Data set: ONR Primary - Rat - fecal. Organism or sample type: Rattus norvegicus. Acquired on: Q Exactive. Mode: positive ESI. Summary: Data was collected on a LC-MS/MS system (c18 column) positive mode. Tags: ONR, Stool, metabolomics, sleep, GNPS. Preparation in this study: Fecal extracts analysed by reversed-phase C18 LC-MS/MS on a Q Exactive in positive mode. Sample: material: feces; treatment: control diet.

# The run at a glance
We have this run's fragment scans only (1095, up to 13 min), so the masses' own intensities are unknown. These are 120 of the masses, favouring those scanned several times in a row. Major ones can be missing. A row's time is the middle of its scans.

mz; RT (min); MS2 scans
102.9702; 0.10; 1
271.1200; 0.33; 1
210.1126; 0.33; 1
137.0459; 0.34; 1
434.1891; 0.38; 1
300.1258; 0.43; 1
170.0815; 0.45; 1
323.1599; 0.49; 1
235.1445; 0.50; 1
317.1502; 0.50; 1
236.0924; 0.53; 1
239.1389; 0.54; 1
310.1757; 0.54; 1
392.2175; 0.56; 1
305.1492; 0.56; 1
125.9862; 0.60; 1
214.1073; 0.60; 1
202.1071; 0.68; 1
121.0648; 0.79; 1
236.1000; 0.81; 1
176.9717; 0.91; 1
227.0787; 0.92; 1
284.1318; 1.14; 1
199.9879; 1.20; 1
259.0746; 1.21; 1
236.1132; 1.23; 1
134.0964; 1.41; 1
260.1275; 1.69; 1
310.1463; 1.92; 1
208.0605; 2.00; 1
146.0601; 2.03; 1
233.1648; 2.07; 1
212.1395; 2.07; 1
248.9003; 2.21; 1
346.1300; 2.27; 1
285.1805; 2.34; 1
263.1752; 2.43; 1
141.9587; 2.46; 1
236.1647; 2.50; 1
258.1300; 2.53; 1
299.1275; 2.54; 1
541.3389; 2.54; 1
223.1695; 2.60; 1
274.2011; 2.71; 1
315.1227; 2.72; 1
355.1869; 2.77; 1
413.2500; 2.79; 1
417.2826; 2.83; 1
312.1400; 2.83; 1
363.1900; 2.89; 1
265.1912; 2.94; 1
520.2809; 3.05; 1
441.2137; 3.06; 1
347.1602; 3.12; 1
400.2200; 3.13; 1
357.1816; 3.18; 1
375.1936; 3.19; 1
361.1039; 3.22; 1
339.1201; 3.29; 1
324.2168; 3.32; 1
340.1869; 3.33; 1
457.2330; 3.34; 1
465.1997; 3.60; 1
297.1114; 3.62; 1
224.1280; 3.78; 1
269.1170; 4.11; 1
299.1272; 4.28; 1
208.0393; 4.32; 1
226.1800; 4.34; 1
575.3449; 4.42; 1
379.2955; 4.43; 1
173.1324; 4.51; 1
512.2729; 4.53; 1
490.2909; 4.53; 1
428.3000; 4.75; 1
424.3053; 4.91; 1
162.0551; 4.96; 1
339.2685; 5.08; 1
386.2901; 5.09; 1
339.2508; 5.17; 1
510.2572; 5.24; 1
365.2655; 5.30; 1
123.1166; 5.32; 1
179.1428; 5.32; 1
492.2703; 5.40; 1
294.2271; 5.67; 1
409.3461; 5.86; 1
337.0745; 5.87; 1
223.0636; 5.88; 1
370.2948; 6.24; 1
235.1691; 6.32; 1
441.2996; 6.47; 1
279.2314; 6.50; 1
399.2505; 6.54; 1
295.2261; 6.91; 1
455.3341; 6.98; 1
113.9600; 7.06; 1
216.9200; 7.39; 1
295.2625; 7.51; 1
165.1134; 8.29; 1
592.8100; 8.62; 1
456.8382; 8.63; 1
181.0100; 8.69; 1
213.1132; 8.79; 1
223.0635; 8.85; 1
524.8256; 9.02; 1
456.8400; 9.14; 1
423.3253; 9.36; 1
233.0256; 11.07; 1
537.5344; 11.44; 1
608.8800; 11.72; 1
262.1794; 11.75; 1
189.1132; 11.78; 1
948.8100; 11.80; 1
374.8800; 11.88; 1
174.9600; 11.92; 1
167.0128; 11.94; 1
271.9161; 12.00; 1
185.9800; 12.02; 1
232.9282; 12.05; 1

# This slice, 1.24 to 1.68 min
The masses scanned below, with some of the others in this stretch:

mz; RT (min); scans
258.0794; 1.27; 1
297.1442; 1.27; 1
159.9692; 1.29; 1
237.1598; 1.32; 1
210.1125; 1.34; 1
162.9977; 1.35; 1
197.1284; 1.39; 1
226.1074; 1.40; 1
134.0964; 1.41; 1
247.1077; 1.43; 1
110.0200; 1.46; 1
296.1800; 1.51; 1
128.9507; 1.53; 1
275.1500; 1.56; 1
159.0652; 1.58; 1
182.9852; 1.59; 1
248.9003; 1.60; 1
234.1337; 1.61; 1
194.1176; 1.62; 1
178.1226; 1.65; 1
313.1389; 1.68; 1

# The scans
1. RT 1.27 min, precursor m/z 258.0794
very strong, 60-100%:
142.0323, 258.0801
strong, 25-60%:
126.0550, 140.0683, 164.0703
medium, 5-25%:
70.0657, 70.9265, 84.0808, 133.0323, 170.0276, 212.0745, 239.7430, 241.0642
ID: Neutral losses: CH2O2 to 212.0745. Low-mass fragments fit 84.0808 C5H10N+, 70.0657 C4H8N+. Formula: undetermined. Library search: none.

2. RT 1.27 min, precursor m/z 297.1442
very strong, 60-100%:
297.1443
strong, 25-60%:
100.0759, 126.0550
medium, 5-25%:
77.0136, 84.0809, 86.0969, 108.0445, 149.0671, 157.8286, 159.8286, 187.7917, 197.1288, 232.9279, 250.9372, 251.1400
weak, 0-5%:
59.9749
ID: Best ion formula, uncertain: C14H21N2O5+.
Fragment ions:
- 297.1443 = C14H21N2O5+ precursor
- 251.1400 = C13H19N2O3+ loss of CH2O2
- 197.1288 = C10H17N2O2+
- 126.0550 = C6H8NO2+
- 108.0445 = C6H6NO+
- 100.0759 = C5H10NO+
- 86.0969 = C5H12N+
- 84.0809 = C5H10N+
- 77.0136 = C4HN2+

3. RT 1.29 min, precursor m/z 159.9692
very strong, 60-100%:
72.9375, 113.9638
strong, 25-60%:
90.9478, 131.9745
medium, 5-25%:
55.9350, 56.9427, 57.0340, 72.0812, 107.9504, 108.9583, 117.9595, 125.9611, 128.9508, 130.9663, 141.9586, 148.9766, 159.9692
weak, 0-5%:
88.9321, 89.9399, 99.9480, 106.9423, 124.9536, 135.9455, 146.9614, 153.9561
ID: Reads as inorganic or metal-containing ion.

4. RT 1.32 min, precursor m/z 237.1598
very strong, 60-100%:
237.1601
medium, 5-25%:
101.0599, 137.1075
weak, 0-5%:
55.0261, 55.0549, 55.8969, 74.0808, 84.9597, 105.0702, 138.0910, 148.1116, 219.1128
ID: Best ion formula, uncertain: C13H21N2O2+.
Fragment ions:
- 237.1601 = C13H21N2O2+ precursor
- 148.1116 = C10H14N+ loss of C3H7NO2
- 138.0910 = C8H12NO+ loss of C5H9NO
- 137.1075 = C8H13N2+
- 105.0702 = C8H9+
- 101.0599 = C5H9O2+
- 55.0549 = C4H7+

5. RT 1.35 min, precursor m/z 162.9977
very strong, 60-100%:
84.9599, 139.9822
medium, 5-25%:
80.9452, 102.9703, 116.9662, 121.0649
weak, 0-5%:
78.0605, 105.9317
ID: Reads as inorganic or metal-containing ion.

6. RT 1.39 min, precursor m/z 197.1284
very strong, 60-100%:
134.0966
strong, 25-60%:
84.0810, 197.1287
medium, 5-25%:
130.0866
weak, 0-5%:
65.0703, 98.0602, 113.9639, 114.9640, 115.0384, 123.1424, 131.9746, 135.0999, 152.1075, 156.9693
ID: Likely alpha-Amino-1H-pyrrole-1-hexanoic acid, NC(CCCCn1cccc1)C(=O)O (C10H16N2O2, [M+H]+).
Fragment ions:
- 197.1287 = C10H17N2O2+ precursor
- 134.0966 = C9H12N+ loss of CH5NO2
- 130.0866 = C6H12NO2+ from *CCCCC(N)C(=O)O
- 98.0602 = C5H8NO+ loss of C5H9NO
- 84.0810 = C5H10N+
Ranked candidates for C10H16N2O2 [M+H]+:
- alpha-Amino-1H-pyrrole-1-hexanoic acid, NC(CCCCn1cccc1)C(=O)O 0.71
- not listed 0.29

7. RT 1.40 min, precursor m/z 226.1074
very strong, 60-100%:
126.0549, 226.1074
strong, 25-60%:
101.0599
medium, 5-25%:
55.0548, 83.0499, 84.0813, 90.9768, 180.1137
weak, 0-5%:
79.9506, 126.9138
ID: Best ion formula, uncertain: C11H16NO4+.
Fragment ions:
- 226.1074 = C11H16NO4+ precursor
- 126.0549 = C6H8NO2+
- 101.0599 = C5H9O2+
- 84.0813 = C5H10N+
- 83.0499 = C5H7O+
- 55.0548 = C4H7+
Ranked candidates for C11H15NO4 [M+H]+:
- 5-(3-hydroxy-2-methyl-4-oxo-1-pyridinyl)pentanoic acid, Cc1c(O)c(=O)ccn1CCCCC(=O)O 0.35
- not listed 0.65

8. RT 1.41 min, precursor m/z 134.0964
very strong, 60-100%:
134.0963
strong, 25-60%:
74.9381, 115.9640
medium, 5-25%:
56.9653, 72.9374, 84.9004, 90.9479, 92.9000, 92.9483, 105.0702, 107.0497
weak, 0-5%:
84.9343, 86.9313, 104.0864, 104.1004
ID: Best ion formula, uncertain: C9H12N+. Another ion of the same compound would help confirm this. Some main peaks are unassigned, so the spectrum may be mixed.

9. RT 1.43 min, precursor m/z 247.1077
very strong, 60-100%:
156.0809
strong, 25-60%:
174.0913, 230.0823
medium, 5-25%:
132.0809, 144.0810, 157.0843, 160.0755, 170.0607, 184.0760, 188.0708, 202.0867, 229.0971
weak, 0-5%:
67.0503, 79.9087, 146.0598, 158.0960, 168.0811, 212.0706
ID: Likely formula C13H14N2O3 ([M+H]+, ion C13H15N2O3+).
Fragment ions:
- 230.0823 = C13H12NO3+ loss of NH3
- 229.0971 = C13H13N2O2+ loss of H2O
- 212.0706 = C13H10NO2+ loss of H2O + NH3
- 202.0867 = C12H12NO2+ loss of CH3NO
- 188.0708 = C11H10NO2+ loss of C2H5NO
- 184.0760 = C12H10NO+ loss of CH5NO2
- 174.0913 = C11H12NO+ loss of C2H3NO2
- 170.0607 = C11H8NO+ loss of C2H7NO2
- 168.0811 = C12H10N+ loss of CH5NO3
- 160.0755 = C10H10NO+ loss of C3H5NO2
- 156.0809 = C11H10N+ loss of C2H5NO3
- 146.0598 = C9H8NO+
- 144.0810 = C10H10N+
- 132.0809 = C9H10N+
Ranked candidates for C13H14N2O3 [M+H]+:
- O=C(O)C1Cc2c([nH]c3ccccc23)C(CO)N1 0.43
- 2-amino-5-(1H-indol-3-yl)-4-oxopentanoic acid, NC(CC(=O)Cc1c[nH]c2ccccc12)C(=O)O 0.04
- not listed 0.53

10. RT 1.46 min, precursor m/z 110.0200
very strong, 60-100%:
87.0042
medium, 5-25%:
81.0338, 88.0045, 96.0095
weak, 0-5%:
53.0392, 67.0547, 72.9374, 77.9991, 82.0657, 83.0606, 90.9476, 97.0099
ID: Reads as inorganic or metal-containing ion. This scan alone may not settle the call.

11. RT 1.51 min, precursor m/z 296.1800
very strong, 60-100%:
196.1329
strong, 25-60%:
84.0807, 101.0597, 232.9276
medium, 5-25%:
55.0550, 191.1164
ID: Low-mass fragments fit 84.0807 C5H10N+, 55.0550 C4H7+. Possible markers: 84.0807 (lysine or pipecolate immonium). Formula: undetermined. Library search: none.

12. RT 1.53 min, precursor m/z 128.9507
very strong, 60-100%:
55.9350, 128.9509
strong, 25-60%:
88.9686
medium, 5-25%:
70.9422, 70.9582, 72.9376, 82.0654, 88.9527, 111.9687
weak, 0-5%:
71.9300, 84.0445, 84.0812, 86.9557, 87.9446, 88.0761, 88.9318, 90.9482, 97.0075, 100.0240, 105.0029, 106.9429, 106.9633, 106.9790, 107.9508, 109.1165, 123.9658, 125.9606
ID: Reads as inorganic or metal-containing ion.

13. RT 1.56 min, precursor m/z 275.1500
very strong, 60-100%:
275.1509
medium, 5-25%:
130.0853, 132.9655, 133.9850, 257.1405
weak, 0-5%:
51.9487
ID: Best ion formula, uncertain: C14H19N4O2+.
Fragment ions:
- 275.1509 = C14H19N4O2+ precursor
- 257.1405 = C14H17N4O+ loss of H2O

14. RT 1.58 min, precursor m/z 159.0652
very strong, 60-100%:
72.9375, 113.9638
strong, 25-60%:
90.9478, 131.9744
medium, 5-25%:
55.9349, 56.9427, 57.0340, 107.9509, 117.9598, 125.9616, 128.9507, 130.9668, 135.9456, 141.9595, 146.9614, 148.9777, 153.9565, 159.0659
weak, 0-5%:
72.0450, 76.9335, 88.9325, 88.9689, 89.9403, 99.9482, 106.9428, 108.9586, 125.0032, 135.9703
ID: Best ion formula, uncertain: C7H11O4+. The call may need more than this one scan. Some main peaks are unassigned, so the spectrum may be mixed.

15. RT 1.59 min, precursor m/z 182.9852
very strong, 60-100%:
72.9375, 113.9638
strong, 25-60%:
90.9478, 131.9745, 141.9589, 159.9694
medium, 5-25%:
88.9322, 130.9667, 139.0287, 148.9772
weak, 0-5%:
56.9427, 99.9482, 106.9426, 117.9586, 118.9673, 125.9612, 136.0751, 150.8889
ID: Reads as inorganic or metal-containing ion.

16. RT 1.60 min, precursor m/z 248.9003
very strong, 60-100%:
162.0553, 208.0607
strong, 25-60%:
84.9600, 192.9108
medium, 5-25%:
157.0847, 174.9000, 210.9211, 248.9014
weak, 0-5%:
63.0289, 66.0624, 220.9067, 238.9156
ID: Reads as inorganic or metal-containing ion. This scan alone may not settle the call.

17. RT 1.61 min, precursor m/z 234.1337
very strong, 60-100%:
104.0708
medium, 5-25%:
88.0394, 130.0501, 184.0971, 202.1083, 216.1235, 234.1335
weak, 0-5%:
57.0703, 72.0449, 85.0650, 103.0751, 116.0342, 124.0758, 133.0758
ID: [M+H]+ of C10H19NO5; best candidate, uncertain: Methyl pantothenate, COC(=O)CCNC(=O)C(O)C(C)(C)CO. Likely class: Carboxylic acids and derivatives.
Fragment ions:
- 234.1335 = C10H20NO5+ precursor
- 216.1235 = C10H18NO4+ loss of H2O
- 202.1083 = C9H16NO4+ loss of CH4O
- 184.0971 = C9H14NO3+
- 130.0501 = C5H8NO3+
- 104.0708 = C4H10NO2+
- 88.0394 = C3H6NO2+
Ranked candidates for C10H19NO5 [M+H]+:
- Methyl pantothenate, COC(=O)CCNC(=O)C(O)C(C)(C)CO 0.64
- not listed 0.36

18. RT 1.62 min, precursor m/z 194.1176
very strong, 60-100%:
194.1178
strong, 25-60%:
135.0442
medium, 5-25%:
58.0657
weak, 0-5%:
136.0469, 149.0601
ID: Tentatively (4-carboxyphenyl)methyl-trimethylazanium, C[N+](C)(C)Cc1ccc(C(=O)O)cc1 or a related isomer (C11H16NO2, [M]+).
Fragment ions:
- 194.1178 = C11H16NO2+ precursor
- 135.0442 = C8H7O2+ loss of C3H9N
- 58.0657 = C3H8N+
Ranked candidates for C11H16NO2 [M]+:
- (4-carboxyphenyl)methyl-trimethylazanium, C[N+](C)(C)Cc1ccc(C(=O)O)cc1 0.48
- (3-carboxyphenyl)methyl-trimethylazanium, C[N+](C)(C)Cc1cccc(C(=O)O)c1 0.06
- not listed 0.46

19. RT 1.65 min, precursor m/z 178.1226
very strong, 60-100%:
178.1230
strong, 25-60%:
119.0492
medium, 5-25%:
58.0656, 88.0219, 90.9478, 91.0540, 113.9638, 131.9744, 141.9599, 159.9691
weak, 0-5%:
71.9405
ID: Composition C11H16NO+; not identified further. This scan alone may not settle the call.
Fragment ions:
- 178.1230 = C11H16NO+ precursor
- 119.0492 = C8H7O+ loss of C3H9N
- 91.0540 = C7H7+ loss of C4H9NO
- 58.0656 = C3H8N+

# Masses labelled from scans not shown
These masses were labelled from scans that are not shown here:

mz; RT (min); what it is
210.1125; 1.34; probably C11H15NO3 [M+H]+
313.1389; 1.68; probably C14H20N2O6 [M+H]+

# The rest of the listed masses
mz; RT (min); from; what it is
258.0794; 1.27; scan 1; unknown
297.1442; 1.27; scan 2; tentatively C14H21N2O5+
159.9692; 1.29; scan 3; probably an inorganic or metal-containing ion
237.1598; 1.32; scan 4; tentatively C13H21N2O2+
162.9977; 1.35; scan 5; probably an inorganic or metal-containing ion
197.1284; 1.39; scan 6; likely alpha-Amino-1H-pyrrole-1-hexanoic acid, C10H16N2O2 [M+H]+
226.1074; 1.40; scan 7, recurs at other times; tentatively C11H16NO4+ (perhaps background, or a peak's tail)
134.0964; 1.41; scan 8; tentatively C9H12N+ (the spectrum may be mixed)
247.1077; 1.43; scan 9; probably C13H14N2O3 [M+H]+
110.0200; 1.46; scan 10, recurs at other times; probably an inorganic or metal-containing ion (perhaps background, or a peak's tail)
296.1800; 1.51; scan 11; unknown
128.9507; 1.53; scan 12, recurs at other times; probably an inorganic or metal-containing ion (perhaps background, or a peak's tail)
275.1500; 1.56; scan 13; tentatively C14H19N4O2+
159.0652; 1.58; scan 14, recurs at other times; tentatively C7H11O4+ (the spectrum may be mixed) (perhaps background, or a peak's tail)
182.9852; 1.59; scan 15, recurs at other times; probably an inorganic or metal-containing ion (perhaps background, or a peak's tail)
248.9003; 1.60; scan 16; probably an inorganic or metal-containing ion
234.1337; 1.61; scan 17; tentatively Methyl pantothenate, C10H19NO5 [M+H]+
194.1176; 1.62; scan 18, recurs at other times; tentatively (4-carboxyphenyl)methyl-trimethylazanium or an isomer, C11H16NO2 [M]+, usually a lab contaminant (perhaps background, or a peak's tail)
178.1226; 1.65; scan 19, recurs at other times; probably C11H16NO+ (perhaps background, or a peak's tail)